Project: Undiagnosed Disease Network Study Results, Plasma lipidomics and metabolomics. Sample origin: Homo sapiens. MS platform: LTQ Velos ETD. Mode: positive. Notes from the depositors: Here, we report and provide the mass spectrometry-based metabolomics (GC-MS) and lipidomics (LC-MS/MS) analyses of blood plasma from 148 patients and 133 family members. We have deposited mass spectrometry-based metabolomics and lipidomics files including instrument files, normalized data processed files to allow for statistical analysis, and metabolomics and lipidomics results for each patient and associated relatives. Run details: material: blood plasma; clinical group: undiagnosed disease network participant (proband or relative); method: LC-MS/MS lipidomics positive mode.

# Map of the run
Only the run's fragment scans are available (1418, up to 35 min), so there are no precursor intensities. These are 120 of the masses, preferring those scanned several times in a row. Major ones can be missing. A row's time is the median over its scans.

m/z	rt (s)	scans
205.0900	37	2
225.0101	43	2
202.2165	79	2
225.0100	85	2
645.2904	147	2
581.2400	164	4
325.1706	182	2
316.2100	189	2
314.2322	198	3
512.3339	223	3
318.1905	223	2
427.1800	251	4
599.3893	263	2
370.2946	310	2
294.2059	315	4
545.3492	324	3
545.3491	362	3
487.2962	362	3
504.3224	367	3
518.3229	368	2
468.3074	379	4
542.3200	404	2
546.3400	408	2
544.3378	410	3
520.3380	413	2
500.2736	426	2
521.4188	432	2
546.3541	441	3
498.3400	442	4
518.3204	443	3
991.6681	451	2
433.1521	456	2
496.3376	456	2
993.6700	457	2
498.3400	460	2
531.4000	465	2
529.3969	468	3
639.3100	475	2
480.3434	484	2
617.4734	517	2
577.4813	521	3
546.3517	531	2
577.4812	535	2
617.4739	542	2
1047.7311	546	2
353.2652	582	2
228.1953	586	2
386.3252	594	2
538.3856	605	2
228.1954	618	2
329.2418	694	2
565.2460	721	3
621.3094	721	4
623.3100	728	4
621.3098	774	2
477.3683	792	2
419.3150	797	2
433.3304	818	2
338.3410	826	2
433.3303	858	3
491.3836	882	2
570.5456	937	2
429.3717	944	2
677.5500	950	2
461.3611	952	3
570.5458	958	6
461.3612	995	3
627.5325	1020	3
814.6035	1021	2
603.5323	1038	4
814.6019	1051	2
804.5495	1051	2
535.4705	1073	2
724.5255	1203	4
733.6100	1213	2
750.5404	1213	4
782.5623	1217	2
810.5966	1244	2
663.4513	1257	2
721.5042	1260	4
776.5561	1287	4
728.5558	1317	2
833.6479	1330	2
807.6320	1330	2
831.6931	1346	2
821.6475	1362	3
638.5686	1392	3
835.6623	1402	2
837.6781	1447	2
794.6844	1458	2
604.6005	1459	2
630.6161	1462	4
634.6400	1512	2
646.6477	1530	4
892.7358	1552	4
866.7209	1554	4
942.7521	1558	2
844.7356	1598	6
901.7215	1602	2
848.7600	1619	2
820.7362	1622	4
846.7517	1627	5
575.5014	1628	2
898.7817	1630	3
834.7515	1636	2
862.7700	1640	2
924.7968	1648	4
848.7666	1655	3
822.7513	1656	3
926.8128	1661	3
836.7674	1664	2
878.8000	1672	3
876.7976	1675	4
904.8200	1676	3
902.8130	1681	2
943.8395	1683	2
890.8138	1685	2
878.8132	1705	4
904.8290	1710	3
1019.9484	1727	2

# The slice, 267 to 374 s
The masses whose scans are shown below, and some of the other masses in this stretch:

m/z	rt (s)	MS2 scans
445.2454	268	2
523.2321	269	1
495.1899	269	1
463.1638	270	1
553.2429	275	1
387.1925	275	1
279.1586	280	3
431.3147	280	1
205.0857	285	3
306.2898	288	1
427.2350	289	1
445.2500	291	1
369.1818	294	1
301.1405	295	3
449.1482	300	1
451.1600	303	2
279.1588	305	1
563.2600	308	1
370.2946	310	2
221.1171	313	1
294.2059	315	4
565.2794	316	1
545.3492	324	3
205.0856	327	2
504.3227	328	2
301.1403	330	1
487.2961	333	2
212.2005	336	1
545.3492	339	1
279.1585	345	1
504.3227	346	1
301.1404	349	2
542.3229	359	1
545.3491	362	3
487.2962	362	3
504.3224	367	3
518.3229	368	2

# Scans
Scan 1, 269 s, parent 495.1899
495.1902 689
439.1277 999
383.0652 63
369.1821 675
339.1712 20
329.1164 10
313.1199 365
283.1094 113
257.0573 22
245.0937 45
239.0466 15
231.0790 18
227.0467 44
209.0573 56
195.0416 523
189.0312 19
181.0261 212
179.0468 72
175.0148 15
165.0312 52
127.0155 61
Precursor loses C4H8 to 439.1277. Candidate ion formulas, none certain: C21H37O9P2+ 0.61. The first would be C21H36O9P2 as [M+H]+. If C21H37O9P2+: fragments: 439.1277 C17H29O9P2+, 383.0652 C13H21O9P2+, 369.1821 C19H30O5P+, 313.1199 C15H22O5P+, 283.1094 C14H20O4P+, 245.0937 C11H18O4P+, 227.0467 C10H12O4P+, 209.0573 C7H14O5P+, 195.0416 C6H12O5P+, 181.0261 C5H10O5P+, 179.0468 C6H12O4P+, 165.0312 C5H10O4P+, 127.0155 C2H8O4P+. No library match.

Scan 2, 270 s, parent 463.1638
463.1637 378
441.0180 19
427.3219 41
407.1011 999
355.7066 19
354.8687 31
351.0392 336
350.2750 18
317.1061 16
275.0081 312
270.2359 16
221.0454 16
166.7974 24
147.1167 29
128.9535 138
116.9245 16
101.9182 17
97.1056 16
Candidate ion formulas, none certain: C29H23N2O4+ 0.43; C17H33N2NaO7PS+ 0.09. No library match.

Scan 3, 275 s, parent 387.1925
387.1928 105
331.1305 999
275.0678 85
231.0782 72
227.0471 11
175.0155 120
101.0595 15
Tentative composition C22H23N6O+. May be an in-source fragment.
Peaks:
331.1305 C18H15N6O+ loss of C4H8
387.1928 C22H23N6O+ (precursor)

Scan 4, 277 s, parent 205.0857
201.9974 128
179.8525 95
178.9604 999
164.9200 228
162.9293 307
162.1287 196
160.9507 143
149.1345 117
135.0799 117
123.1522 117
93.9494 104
Reads as inorganic or metal-containing ion.

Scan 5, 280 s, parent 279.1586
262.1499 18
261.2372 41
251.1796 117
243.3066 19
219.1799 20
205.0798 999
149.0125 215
Ion formula C16H23O4+; adduct and structure open. A better scan would help confirm this. Much of the strong signal is not assigned to this ion.

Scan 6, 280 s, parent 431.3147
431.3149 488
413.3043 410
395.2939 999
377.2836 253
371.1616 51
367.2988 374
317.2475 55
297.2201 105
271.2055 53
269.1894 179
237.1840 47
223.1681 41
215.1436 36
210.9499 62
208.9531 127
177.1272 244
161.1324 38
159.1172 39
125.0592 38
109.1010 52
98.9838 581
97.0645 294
[M+H]+ of C27H42O4, probably CC(CCCC(C)C1CCC2C3C(O)CC4=CC(=O)CCC4(C)C3CCC12C)C(=O)O. Likely class: Steroids and steroid derivatives.
Ranked candidates for C27H42O4 [M+H]+:
0.86 CC(CCCC(C)C1CCC2C3C(O)CC4=CC(=O)CCC4(C)C3CCC12C)C(=O)O
0.03 CC(CCCC(C)C1C(O)CC2C3CC=C4CC(=O)CCC4(C)C3CCC21C)C(=O)O
0.11 something else
Peaks:
97.0645 C6H9O+
109.1010 C8H13+
177.1272 C12H17O+
237.1840 C15H25O2+ loss of C12H18O2
269.1894 C19H25O+ loss of C8H18O3
271.2055 C19H27O+ loss of C8H16O3
297.2201 C21H29O+ loss of C6H14O3
317.2475 C21H33O2+ from *C(C)C1CCC2C3C(O)CC4=CC(=O)CCC4(C)C3CCC12C
367.2988 C26H39O+ loss of CH2O2 + H2O
377.2836 C27H37O+ loss of 3 H2O
395.2939 C27H39O2+ loss of 2 H2O
413.3043 C27H41O3+ loss of H2O
431.3149 C27H43O4+ (precursor)

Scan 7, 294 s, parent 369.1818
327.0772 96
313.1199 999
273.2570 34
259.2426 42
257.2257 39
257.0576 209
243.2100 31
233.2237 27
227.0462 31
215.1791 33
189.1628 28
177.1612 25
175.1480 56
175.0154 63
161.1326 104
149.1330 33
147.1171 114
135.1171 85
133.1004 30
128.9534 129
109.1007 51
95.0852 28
Precursor loses C4H8 to 313.1199. Fragments with one fitting formula: 161.1326 C12H17+, 147.1171 C11H15+, 135.1171 C10H15+, 109.1007 C8H13+. Candidate ion formulas, none certain: C19H30O5P+ 0.50. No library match.

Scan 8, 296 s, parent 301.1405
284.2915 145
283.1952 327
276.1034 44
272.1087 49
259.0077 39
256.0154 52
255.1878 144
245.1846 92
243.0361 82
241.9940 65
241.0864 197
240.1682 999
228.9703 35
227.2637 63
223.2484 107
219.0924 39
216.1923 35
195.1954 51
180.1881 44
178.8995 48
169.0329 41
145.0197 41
Ion formula C16H22NaO4+; adduct and structure open. Another ion of the same compound would help confirm this. Much of the strong signal is not assigned to this ion.

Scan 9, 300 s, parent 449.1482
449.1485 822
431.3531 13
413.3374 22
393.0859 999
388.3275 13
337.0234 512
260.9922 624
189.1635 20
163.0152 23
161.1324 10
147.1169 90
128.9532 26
Precursor loses C4H8 to 393.0859. Fragments with one fitting formula: 147.1169 C11H15+. Candidate ion formulas, none certain: C19H31O8P2+ 0.15. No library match.

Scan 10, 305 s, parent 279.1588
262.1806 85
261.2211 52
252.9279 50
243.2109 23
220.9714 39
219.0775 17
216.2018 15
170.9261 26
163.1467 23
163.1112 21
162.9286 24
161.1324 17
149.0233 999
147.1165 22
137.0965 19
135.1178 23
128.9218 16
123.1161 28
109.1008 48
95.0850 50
Likely formula C16H22O4 ([M+H]+, ion C16H23O4+).
Peaks:
95.0850 C7H11+ loss of C9H12O4
109.1008 C8H13+ loss of C8H10O4
149.0233 C8H5O3+ loss of C8H18O

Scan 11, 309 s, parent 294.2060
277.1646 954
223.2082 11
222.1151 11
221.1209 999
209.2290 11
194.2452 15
Tentative composition C17H28NO3+. A better scan would help confirm this. Much of the strong signal is not assigned to this ion.

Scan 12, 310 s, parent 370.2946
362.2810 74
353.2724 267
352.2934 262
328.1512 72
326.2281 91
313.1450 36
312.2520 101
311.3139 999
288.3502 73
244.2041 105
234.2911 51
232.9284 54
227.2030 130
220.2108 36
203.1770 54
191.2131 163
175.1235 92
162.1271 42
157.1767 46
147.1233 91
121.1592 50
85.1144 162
Tentative composition C21H40NO4+. A better scan would help confirm this. Much of the strong signal is not assigned to this ion.

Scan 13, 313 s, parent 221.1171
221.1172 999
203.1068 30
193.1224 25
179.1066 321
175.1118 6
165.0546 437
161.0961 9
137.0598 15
Ion formula C13H17O3+; adduct and structure open.
Peaks:
165.0546 C9H9O3+ loss of C4H8
179.1066 C11H15O2+ loss of C2H2O
193.1224 C12H17O2+ loss of CO
203.1068 C13H15O2+ loss of H2O
221.1172 C13H17O3+ (precursor)

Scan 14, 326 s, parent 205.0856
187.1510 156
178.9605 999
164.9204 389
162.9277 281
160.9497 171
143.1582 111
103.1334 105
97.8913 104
Reads as inorganic or metal-containing ion.

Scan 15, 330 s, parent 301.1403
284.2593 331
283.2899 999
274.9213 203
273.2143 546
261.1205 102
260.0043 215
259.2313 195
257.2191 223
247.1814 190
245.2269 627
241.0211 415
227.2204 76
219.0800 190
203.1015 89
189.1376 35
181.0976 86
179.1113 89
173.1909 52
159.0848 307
Ion formula C16H22NaO4+; adduct and structure open. Another ion of the same compound would help confirm this. Much of the strong signal is not assigned to this ion.

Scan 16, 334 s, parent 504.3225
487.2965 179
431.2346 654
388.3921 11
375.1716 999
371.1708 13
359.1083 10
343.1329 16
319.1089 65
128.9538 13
Tentative composition C29H47NO4P+.
Ranked candidates for C29H43O4P [M+NH4]+:
0.47 CC(C)(C)c1cc2c(c(C(C)(C)C)c1)OP(=O)(O)Oc1c(cc(C(C)(C)C)cc1C(C)(C)C)C2
0.53 something else
Peaks:
319.1089 C17H20O4P+ loss of C12H27N
375.1716 C21H28O4P+ loss of C8H19N
431.2346 C25H36O4P+ loss of C4H11N
487.2965 C29H44O4P+ loss of NH3

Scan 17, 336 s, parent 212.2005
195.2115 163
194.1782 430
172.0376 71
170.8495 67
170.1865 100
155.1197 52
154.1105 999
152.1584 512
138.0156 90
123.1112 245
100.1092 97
Tentative composition C13H26NO+. A better scan would help confirm this. Much of the strong signal is not assigned to this ion.

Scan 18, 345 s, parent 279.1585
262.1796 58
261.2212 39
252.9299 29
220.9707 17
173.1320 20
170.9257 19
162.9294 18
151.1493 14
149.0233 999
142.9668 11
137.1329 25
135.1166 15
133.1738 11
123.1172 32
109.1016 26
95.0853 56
Tentatively Dibutyl phthalate, CCCCOC(=O)c1ccccc1C(=O)OCCCC or a related isomer (C16H22O4, [M+H]+).
Peaks:
95.0853 C7H11+ loss of C9H12O4
149.0233 C8H5O3+ loss of C8H18O

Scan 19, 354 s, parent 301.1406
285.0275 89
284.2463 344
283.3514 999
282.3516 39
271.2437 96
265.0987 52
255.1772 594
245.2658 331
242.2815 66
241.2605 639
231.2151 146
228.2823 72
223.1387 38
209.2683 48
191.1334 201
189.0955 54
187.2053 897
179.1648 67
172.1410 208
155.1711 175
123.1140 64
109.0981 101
Tentative composition C16H22NaO4+. A better scan would help confirm this. Much of the strong signal is not assigned to this ion.

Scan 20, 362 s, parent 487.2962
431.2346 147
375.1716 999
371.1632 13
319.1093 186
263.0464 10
Tentatively CC(C)(C)c1cc2c(c(C(C)(C)C)c1)OP(=O)(O)Oc1c(cc(C(C)(C)C)cc1C(C)(C)C)C2 (C29H43O4P, [M+H]+).
Ranked candidates for C29H43O4P [M+H]+:
0.53 CC(C)(C)c1cc2c(c(C(C)(C)C)c1)OP(=O)(O)Oc1c(cc(C(C)(C)C)cc1C(C)(C)C)C2
0.04 CC(C)(C)c1ccc2c(C(C)(C)C)c1Cc1c(C(C)(C)C)ccc(c1C(C)(C)C)OP(=O)(O)O2
0.04 COP1(=O)Oc2c(cc(C(C)(C)C)cc2C(C)(C)C)-c2cc(C(C)(C)C)cc(C(C)(C)C)c2O1
0.04 CC(C)(C)c1cc2c(c(C(C)(C)C)c1)Cc1c(cc(C(C)(C)C)cc1C(C)(C)C)OP(=O)(O)O2
0.35 something else
Peaks:
319.1093 C17H20O4P+ loss of C12H24
375.1716 C21H28O4P+ loss of C8H16
431.2346 C25H36O4P+ loss of C4H8

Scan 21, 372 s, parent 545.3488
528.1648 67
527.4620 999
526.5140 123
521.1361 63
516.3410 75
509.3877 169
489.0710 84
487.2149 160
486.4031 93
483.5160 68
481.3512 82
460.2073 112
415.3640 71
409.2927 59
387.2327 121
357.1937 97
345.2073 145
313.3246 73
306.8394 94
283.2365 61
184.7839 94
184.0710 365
Tentative composition C31H50N2O4P+. Another ion of the same compound would help confirm this. Much of the strong signal is not assigned to this ion.

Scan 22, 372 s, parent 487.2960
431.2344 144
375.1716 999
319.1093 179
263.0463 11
Tentatively CC(C)(C)c1cc2c(c(C(C)(C)C)c1)OP(=O)(O)Oc1c(cc(C(C)(C)C)cc1C(C)(C)C)C2 (C29H43O4P, [M+H]+).
Ranked candidates for C29H43O4P [M+H]+:
0.54 CC(C)(C)c1cc2c(c(C(C)(C)C)c1)OP(=O)(O)Oc1c(cc(C(C)(C)C)cc1C(C)(C)C)C2
0.04 CC(C)(C)c1ccc2c(C(C)(C)C)c1Cc1c(C(C)(C)C)ccc(c1C(C)(C)C)OP(=O)(O)O2
0.04 COP1(=O)Oc2c(cc(C(C)(C)C)cc2C(C)(C)C)-c2cc(C(C)(C)C)cc(C(C)(C)C)c2O1
0.04 CC(C)(C)c1cc2c(c(C(C)(C)C)c1)Cc1c(cc(C(C)(C)C)cc1C(C)(C)C)OP(=O)(O)O2
0.34 something else
Peaks:
319.1093 C17H20O4P+ loss of C12H24
375.1716 C21H28O4P+ loss of C8H16
431.2344 C25H36O4P+ loss of C4H8

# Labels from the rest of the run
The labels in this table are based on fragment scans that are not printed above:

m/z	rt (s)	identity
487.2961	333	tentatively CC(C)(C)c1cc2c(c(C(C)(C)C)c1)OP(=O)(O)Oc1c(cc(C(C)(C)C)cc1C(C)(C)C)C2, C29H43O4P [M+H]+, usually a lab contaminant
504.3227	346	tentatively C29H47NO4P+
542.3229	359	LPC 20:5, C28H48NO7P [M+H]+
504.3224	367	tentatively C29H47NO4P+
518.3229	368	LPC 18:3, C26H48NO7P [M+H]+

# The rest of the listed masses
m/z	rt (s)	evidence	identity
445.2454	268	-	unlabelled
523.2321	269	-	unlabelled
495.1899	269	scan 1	unlabelled
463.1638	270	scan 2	unlabelled
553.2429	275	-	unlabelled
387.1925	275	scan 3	tentatively C22H23N6O+
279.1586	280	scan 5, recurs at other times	probably C16H23O4+ (the spectrum may be mixed) (perhaps background, or a peak's tail)
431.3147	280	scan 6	likely CC(CCCC(C)C1CCC2C3C(O)CC4=CC(=O)CCC4(C)C3CCC12C)C(=O)O, C27H42O4 [M+H]+
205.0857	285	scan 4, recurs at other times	probably an inorganic or metal-containing ion (perhaps background, or a peak's tail)
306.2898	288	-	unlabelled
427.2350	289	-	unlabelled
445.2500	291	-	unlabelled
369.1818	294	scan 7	unlabelled
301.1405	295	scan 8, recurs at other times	probably C16H22NaO4+ (the spectrum may be mixed) (perhaps background, or a peak's tail)
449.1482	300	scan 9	unlabelled
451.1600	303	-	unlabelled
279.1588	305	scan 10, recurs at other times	probably C16H22O4 [M+H]+ (perhaps background, or a peak's tail)
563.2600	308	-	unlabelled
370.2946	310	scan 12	tentatively C21H40NO4+ (the spectrum may be mixed)
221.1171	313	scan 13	C13H17O3+
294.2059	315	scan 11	tentatively C17H28NO3+ (the spectrum may be mixed)
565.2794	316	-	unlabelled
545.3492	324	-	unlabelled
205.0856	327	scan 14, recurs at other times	probably an inorganic or metal-containing ion (perhaps background, or a peak's tail)
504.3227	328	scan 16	tentatively C29H47NO4P+
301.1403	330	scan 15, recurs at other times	probably C16H22NaO4+ (the spectrum may be mixed) (perhaps background, or a peak's tail)
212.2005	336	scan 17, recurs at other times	tentatively C13H26NO+ (the spectrum may be mixed) (perhaps background, or a peak's tail)
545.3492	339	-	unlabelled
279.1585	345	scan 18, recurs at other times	tentatively Dibutyl phthalate or an isomer, C16H22O4 [M+H]+, usually a lab contaminant (perhaps background, or a peak's tail)
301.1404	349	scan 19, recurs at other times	tentatively C16H22NaO4+ (the spectrum may be mixed) (perhaps background, or a peak's tail)
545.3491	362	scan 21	tentatively C31H50N2O4P+ (the spectrum may be mixed)
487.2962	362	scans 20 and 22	tentatively CC(C)(C)c1cc2c(c(C(C)(C)C)c1)OP(=O)(O)Oc1c(cc(C(C)(C)C)cc1C(C)(C)C)C2, C29H43O4P [M+H]+, usually a lab contaminant